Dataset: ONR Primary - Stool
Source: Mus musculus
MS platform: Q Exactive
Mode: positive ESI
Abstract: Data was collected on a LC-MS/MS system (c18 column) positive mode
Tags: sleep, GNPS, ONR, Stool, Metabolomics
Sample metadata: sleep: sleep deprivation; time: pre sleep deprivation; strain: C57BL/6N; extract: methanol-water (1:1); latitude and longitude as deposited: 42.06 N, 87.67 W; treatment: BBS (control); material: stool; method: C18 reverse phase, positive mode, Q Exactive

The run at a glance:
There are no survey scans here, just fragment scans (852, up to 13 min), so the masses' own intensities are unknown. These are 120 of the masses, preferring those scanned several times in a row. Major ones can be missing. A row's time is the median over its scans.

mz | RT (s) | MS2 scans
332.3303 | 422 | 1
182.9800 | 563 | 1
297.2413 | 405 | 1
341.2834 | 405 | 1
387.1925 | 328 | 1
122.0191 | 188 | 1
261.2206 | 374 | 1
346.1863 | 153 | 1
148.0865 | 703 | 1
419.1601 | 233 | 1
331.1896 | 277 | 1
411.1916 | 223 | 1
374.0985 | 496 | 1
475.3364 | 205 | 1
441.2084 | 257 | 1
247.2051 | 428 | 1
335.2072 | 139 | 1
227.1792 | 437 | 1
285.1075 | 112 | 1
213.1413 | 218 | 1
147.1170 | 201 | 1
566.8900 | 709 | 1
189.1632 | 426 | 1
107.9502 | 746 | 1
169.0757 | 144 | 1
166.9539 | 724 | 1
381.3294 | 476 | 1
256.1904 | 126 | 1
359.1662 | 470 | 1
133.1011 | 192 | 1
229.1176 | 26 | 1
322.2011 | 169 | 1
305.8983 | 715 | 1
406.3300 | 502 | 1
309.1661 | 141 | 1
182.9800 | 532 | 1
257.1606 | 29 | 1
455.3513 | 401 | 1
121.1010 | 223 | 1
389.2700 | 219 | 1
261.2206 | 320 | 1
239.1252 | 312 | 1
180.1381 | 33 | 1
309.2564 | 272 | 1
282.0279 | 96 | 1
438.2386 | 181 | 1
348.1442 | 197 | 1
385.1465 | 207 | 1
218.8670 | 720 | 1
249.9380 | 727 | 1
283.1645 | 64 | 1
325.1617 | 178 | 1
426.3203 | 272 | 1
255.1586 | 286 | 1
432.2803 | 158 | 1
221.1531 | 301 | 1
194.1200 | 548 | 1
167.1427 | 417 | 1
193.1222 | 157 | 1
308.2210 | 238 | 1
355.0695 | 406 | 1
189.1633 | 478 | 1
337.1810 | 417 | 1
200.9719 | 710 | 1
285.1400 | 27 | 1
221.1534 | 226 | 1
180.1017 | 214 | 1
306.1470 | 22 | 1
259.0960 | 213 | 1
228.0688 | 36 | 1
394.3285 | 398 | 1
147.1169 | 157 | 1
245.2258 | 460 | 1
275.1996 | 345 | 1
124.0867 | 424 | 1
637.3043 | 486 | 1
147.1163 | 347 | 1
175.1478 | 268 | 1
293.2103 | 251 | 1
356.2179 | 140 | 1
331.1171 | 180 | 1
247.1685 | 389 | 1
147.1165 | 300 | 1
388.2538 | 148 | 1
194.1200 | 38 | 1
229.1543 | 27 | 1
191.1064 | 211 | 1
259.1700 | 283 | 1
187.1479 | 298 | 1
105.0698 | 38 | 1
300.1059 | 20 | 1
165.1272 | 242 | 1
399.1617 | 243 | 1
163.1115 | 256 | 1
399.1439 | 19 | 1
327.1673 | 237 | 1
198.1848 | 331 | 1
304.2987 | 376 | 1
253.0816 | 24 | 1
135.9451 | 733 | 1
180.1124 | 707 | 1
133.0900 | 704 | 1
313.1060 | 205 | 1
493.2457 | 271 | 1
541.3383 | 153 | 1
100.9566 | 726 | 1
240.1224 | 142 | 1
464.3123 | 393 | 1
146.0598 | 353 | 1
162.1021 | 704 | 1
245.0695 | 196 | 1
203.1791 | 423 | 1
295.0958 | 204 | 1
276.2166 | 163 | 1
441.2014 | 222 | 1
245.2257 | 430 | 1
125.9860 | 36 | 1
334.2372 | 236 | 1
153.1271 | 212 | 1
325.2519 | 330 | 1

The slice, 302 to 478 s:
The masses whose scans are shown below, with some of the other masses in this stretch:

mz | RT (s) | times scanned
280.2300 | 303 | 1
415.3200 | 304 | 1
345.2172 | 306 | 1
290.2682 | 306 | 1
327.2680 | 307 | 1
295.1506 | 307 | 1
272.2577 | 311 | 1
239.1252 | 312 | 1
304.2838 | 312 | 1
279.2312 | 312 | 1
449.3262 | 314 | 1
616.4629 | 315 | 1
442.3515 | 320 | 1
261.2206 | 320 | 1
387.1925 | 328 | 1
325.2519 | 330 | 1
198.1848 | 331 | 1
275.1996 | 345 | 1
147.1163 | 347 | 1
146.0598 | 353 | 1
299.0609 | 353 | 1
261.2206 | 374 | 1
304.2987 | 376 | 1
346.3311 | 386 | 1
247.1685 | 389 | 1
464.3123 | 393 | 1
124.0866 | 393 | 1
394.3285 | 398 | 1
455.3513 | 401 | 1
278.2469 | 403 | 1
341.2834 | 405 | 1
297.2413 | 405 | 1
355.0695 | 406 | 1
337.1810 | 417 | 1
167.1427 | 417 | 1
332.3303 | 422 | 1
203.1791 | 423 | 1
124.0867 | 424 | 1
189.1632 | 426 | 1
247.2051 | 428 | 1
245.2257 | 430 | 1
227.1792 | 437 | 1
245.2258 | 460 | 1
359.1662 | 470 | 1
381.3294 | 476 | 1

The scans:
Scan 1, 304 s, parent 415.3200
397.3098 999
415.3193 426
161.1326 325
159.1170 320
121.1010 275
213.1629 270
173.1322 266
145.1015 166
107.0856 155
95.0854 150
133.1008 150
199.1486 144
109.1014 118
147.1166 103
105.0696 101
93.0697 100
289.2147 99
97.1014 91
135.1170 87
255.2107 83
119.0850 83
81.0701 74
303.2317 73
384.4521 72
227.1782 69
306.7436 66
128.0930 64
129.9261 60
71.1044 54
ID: The ion is C27H43O3+. Likely class: Steroids and steroid derivatives.
Peaks:
- 415.3193 = C27H43O3+ precursor
- 397.3098 = C27H41O2+ (H2O lost)
- 303.2317 = C20H31O2+
- 289.2147 = C19H29O2+
- 255.2107 = C19H27+
- 227.1782 = C17H23+
- 213.1629 = C16H21+
- 199.1486 = C15H19+
- 173.1322 = C13H17+
- 161.1326 = C12H17+
- 159.1170 = C12H15+
- 147.1166 = C11H15+
- 145.1015 = C11H13+
- 135.1170 = C10H15+
- 133.1008 = C10H13+
- 121.1010 = C9H13+
- 119.0850 = C9H11+
- 109.1014 = C8H13+
- 107.0856 = C8H11+
- 105.0696 = C8H9+
- 97.1014 = C7H13+
- 95.0854 = C7H11+
- 93.0697 = C7H9+
- 81.0701 = C6H9+

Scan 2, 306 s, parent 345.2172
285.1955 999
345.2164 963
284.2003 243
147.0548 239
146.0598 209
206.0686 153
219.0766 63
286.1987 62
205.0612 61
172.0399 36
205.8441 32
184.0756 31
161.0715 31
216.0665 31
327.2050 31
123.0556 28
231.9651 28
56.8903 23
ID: Ion C20H29N2O3+, likely [M+H]+ of C20H28N2O3; structure open.
Peaks:
- 345.2164 = C20H29N2O3+ precursor
- 285.1955 = C18H25N2O+ (C2H4O2 lost)
- 284.2003 = C19H26NO+ (CH3NO2 lost)
- 219.0766 = C11H11N2O3+
- 206.0686 = C10H10N2O3+•
- 205.0612 = C10H9N2O3+
- 147.0548 = C8H7N2O+
- 146.0598 = C9H8NO+

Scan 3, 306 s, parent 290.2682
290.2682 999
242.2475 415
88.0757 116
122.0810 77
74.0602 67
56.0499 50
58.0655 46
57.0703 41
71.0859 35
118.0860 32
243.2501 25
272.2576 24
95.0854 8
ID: The ion is C16H36NO3+. Likely class: Organonitrogen compounds.
Peaks:
- 290.2682 = C16H36NO3+ precursor
- 272.2576 = C16H34NO2+ (H2O lost)
- 242.2475 = C15H32NO+ (CH4O2 lost)
- 122.0810 = C4H12NO3+
- 118.0860 = C5H12NO2+
- 88.0757 = C4H10NO+
- 74.0602 = C3H8NO+
- 71.0859 = C5H11+
- 58.0655 = C3H8N+
- 57.0703 = C4H9+
- 56.0499 = C3H6N+

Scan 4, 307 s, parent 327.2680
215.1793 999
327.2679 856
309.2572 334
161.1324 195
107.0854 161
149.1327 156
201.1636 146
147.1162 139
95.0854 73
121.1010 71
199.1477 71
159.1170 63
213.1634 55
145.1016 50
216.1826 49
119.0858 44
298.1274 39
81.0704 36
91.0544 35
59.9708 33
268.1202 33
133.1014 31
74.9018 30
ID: The ion is C23H35O+. Likely class: Steroids and steroid derivatives.
Peaks:
- 327.2679 = C23H35O+ precursor
- 309.2572 = C23H33+ (H2O lost)
- 215.1793 = C16H23+
- 213.1634 = C16H21+
- 201.1636 = C15H21+
- 199.1477 = C15H19+
- 161.1324 = C12H17+
- 159.1170 = C12H15+
- 149.1327 = C11H17+
- 147.1162 = C11H15+
- 145.1016 = C11H13+
- 121.1010 = C9H13+
- 119.0858 = C9H11+
- 107.0854 = C8H11+
- 95.0854 = C7H11+

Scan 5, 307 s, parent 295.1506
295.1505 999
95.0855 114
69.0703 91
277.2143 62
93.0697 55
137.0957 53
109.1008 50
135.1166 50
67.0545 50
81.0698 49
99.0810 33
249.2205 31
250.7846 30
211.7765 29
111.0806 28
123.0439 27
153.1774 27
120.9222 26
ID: Ion formula probably C14H24NaO5+. This ion alone may not settle the call.
Peaks:
- 295.1505 = C14H24NaO5+ precursor
- 137.0957 = C9H13O+
- 135.1166 = C10H15+
- 123.0439 = C7H7O2+
- 111.0806 = C7H11O+
- 109.1008 = C8H13+
- 99.0810 = C6H11O+
- 95.0855 = C7H11+
- 93.0697 = C7H9+
- 81.0698 = C6H9+
- 69.0703 = C5H9+
- 67.0545 = C5H7+

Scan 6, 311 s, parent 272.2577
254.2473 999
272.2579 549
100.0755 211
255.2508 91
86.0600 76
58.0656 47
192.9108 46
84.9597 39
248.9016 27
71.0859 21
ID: Ion C16H34NO2+, likely [M+H]+ of C16H33NO2; structure open.
Structure candidates for C16H33NO2 [M+H]+, most likely first:
- 0.11 CCCCCCCCCCCCN1CCOC(O)C1 (in silico)
- 0.89 none of these
Peaks:
- 272.2579 = C16H34NO2+ precursor
- 254.2473 = C16H32NO+ (H2O lost)
- 100.0755 = C5H10NO+
- 86.0600 = C4H8NO+
- 58.0656 = C3H8N+

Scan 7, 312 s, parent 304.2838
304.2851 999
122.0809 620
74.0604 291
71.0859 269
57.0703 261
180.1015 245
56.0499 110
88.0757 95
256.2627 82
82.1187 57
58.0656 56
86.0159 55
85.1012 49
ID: Ion C17H38NO3+, likely [M+H]+ of C17H37NO3; structure open. Likely class: Organonitrogen compounds.
Structure candidates for C17H37NO3 [M+H]+, most likely first:
- 0.49 N,N-bis(2-hydroxyethyl)tridecan-1-amine oxide, CCCCCCCCCCCCC[N+]([O-])(CCO)CCO
- 0.51 none of these
Peaks:
- 304.2851 = C17H38NO3+ precursor
- 256.2627 = C16H34NO+ (CH4O2 lost)
- 122.0809 = C4H12NO3+
- 88.0757 = C4H10NO+
- 85.1012 = C6H13+
- 74.0604 = C3H8NO+
- 71.0859 = C5H11+
- 58.0656 = C3H8N+
- 57.0703 = C4H9+
- 56.0499 = C3H6N+

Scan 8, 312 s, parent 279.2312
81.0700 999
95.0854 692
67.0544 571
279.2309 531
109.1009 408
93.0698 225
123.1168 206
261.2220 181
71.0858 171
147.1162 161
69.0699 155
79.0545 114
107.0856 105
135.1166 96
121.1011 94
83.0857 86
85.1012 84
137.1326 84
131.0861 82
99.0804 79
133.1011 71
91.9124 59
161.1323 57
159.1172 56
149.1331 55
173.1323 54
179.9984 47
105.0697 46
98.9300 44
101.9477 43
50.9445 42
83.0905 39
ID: The ion is C18H31O2+. Likely class: Fatty Acyls.
Peaks:
- 279.2309 = C18H31O2+ precursor
- 261.2220 = C18H29O+ (H2O lost)
- 161.1323 = C12H17+
- 149.1331 = C11H17+
- 147.1162 = C11H15+
- 137.1326 = C10H17+
- 135.1166 = C10H15+
- 133.1011 = C10H13+
- 131.0861 = C10H11+
- 123.1168 = C9H15+
- 121.1011 = C9H13+
- 109.1009 = C8H13+
- 107.0856 = C8H11+
- 105.0697 = C8H9+
- 99.0804 = C6H11O+
- 95.0854 = C7H11+
- 93.0698 = C7H9+
- 85.1012 = C6H13+
- 83.0857 = C6H11+
- 81.0700 = C6H9+
- 79.0545 = C6H7+
- 71.0858 = C5H11+
- 69.0699 = C5H9+
- 67.0544 = C5H7+

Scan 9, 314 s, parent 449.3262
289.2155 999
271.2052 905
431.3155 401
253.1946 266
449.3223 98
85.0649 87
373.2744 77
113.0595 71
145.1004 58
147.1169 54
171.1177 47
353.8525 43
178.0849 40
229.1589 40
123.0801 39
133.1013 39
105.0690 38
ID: Ion C27H45O5+, likely [M+H]+ of C27H44O5; structure open. Likely class: Steroids and steroid derivatives.
Peaks:
- 449.3223 = C27H45O5+ precursor
- 431.3155 = C27H43O4+ (H2O lost)
- 373.2744 = C24H37O3+ (C3H8O2 lost)
- 289.2155 = C19H29O2+
- 271.2052 = C19H27O+
- 229.1589 = C16H21O+
- 147.1169 = C11H15+
- 145.1004 = C11H13+
- 113.0595 = C6H9O2+
- 85.0649 = C5H9O+

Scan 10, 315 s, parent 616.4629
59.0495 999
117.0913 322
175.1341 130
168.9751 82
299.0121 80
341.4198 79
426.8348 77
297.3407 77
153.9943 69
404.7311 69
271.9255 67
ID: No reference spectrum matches. Formula: undetermined. Small ions: 117.0913 C6H13O2+, 59.0495 C3H7O+.

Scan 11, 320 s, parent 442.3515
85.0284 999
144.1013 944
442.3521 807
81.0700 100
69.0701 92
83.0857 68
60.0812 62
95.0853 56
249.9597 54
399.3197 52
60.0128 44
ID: [M+H]+ of CAR 18:1;O, C25H47NO5 (rule-based lipid annotation). The places of the oxygens and of any double bond are not determined.
Peaks:
- 442.3521 = C25H48NO5+ precursor
- 144.1013 = C7H14NO2+
- 95.0853 = C7H11+
- 85.0284 = C4H5O2+
- 83.0857 = C6H11+
- 81.0700 = C6H9+
- 69.0701 = C5H9+
- 60.0812 = C3H10N+

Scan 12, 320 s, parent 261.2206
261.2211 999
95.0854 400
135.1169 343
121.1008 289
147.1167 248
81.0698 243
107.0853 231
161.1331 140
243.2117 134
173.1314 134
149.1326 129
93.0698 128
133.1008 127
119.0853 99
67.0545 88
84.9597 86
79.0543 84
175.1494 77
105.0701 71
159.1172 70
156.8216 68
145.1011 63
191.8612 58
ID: The ion is C18H29O+.
Peaks:
- 261.2211 = C18H29O+ precursor
- 173.1314 = C13H17+ (C5H12O lost)
- 161.1331 = C12H17+
- 159.1172 = C12H15+
- 149.1326 = C11H17+
- 147.1167 = C11H15+
- 145.1011 = C11H13+
- 135.1169 = C10H15+
- 133.1008 = C10H13+
- 121.1008 = C9H13+
- 119.0853 = C9H11+
- 107.0853 = C8H11+
- 105.0701 = C8H9+
- 95.0854 = C7H11+
- 93.0698 = C7H9+
- 81.0698 = C6H9+
- 79.0543 = C6H7+
- 67.0545 = C5H7+

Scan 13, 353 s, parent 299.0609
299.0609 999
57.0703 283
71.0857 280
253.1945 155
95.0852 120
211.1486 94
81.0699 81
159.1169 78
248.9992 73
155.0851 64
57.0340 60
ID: Reads as metal adduct ion. A better scan would help confirm this.

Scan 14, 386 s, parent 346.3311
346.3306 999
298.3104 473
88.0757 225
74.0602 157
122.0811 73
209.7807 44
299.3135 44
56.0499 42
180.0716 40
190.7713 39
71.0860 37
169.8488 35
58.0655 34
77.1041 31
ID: Tentatively N,N-bis(2-hydroxyethyl)hexadecan-1-amine oxide, CCCCCCCCCCCCCCCC[N+]([O-])(CCO)CCO or a related isomer (C20H43NO3, [M+H]+). Likely class: Organonitrogen compounds.
Peaks:
- 346.3306 = C20H44NO3+ precursor
- 298.3104 = C19H40NO+ (CH4O2 lost)
- 122.0811 = C4H12NO3+
- 88.0757 = C4H10NO+
- 74.0602 = C3H8NO+
- 71.0860 = C5H11+
- 58.0655 = C3H8N+
- 56.0499 = C3H6N+

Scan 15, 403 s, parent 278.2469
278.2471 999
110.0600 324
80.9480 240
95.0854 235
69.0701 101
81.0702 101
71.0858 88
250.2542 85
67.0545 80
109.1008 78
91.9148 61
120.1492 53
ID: Ion formula probably C18H32NO+.
Peaks:
- 278.2471 = C18H32NO+ precursor
- 110.0600 = C6H8NO+
- 109.1008 = C8H13+
- 95.0854 = C7H11+
- 81.0702 = C6H9+
- 71.0858 = C5H11+
- 69.0701 = C5H9+
- 67.0545 = C5H7+

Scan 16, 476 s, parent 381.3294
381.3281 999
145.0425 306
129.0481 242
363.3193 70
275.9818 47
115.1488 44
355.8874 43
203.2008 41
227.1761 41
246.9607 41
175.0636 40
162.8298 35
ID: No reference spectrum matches. Formula: undetermined. Mass differences fit H2O to 363.3193. Small ions: 115.1488 C8H19+.

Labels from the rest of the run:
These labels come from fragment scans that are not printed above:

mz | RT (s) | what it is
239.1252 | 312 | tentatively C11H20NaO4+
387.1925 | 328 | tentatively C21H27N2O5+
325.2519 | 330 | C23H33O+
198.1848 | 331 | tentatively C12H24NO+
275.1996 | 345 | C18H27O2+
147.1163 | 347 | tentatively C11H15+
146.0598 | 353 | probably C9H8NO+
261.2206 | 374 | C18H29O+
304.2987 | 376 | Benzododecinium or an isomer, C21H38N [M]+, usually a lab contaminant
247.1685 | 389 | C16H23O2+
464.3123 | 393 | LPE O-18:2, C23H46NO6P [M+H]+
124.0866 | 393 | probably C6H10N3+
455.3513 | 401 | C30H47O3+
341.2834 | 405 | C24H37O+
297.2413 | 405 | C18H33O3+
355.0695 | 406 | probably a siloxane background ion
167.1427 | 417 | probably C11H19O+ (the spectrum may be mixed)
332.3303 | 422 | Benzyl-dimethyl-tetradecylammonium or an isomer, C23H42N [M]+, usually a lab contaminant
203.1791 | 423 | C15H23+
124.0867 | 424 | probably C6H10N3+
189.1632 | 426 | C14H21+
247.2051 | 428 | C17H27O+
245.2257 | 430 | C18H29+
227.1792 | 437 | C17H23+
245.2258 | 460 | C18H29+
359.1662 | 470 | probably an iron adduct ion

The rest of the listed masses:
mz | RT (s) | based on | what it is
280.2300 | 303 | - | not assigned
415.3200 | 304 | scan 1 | C27H43O3+
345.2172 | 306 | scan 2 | probably C20H28N2O3 [M+H]+
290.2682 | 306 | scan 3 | C16H36NO3+
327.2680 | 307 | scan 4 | C23H35O+
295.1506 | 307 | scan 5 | tentatively C14H24NaO5+
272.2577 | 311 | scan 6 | probably C16H33NO2 [M+H]+
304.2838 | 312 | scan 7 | probably C17H37NO3 [M+H]+
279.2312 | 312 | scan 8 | C18H31O2+
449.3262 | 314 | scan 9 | probably C27H44O5 [M+H]+
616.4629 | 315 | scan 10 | not assigned
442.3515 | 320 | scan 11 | CAR 18:1;O, C25H47NO5 [M+H]+
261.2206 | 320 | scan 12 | C18H29O+
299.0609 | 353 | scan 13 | probably a metal adduct ion
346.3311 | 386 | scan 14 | tentatively N,N-bis(2-hydroxyethyl)hexadecan-1-amine oxide or an isomer, C20H43NO3 [M+H]+, usually a lab contaminant
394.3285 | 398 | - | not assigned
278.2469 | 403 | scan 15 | tentatively C18H32NO+
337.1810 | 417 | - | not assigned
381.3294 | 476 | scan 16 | not assigned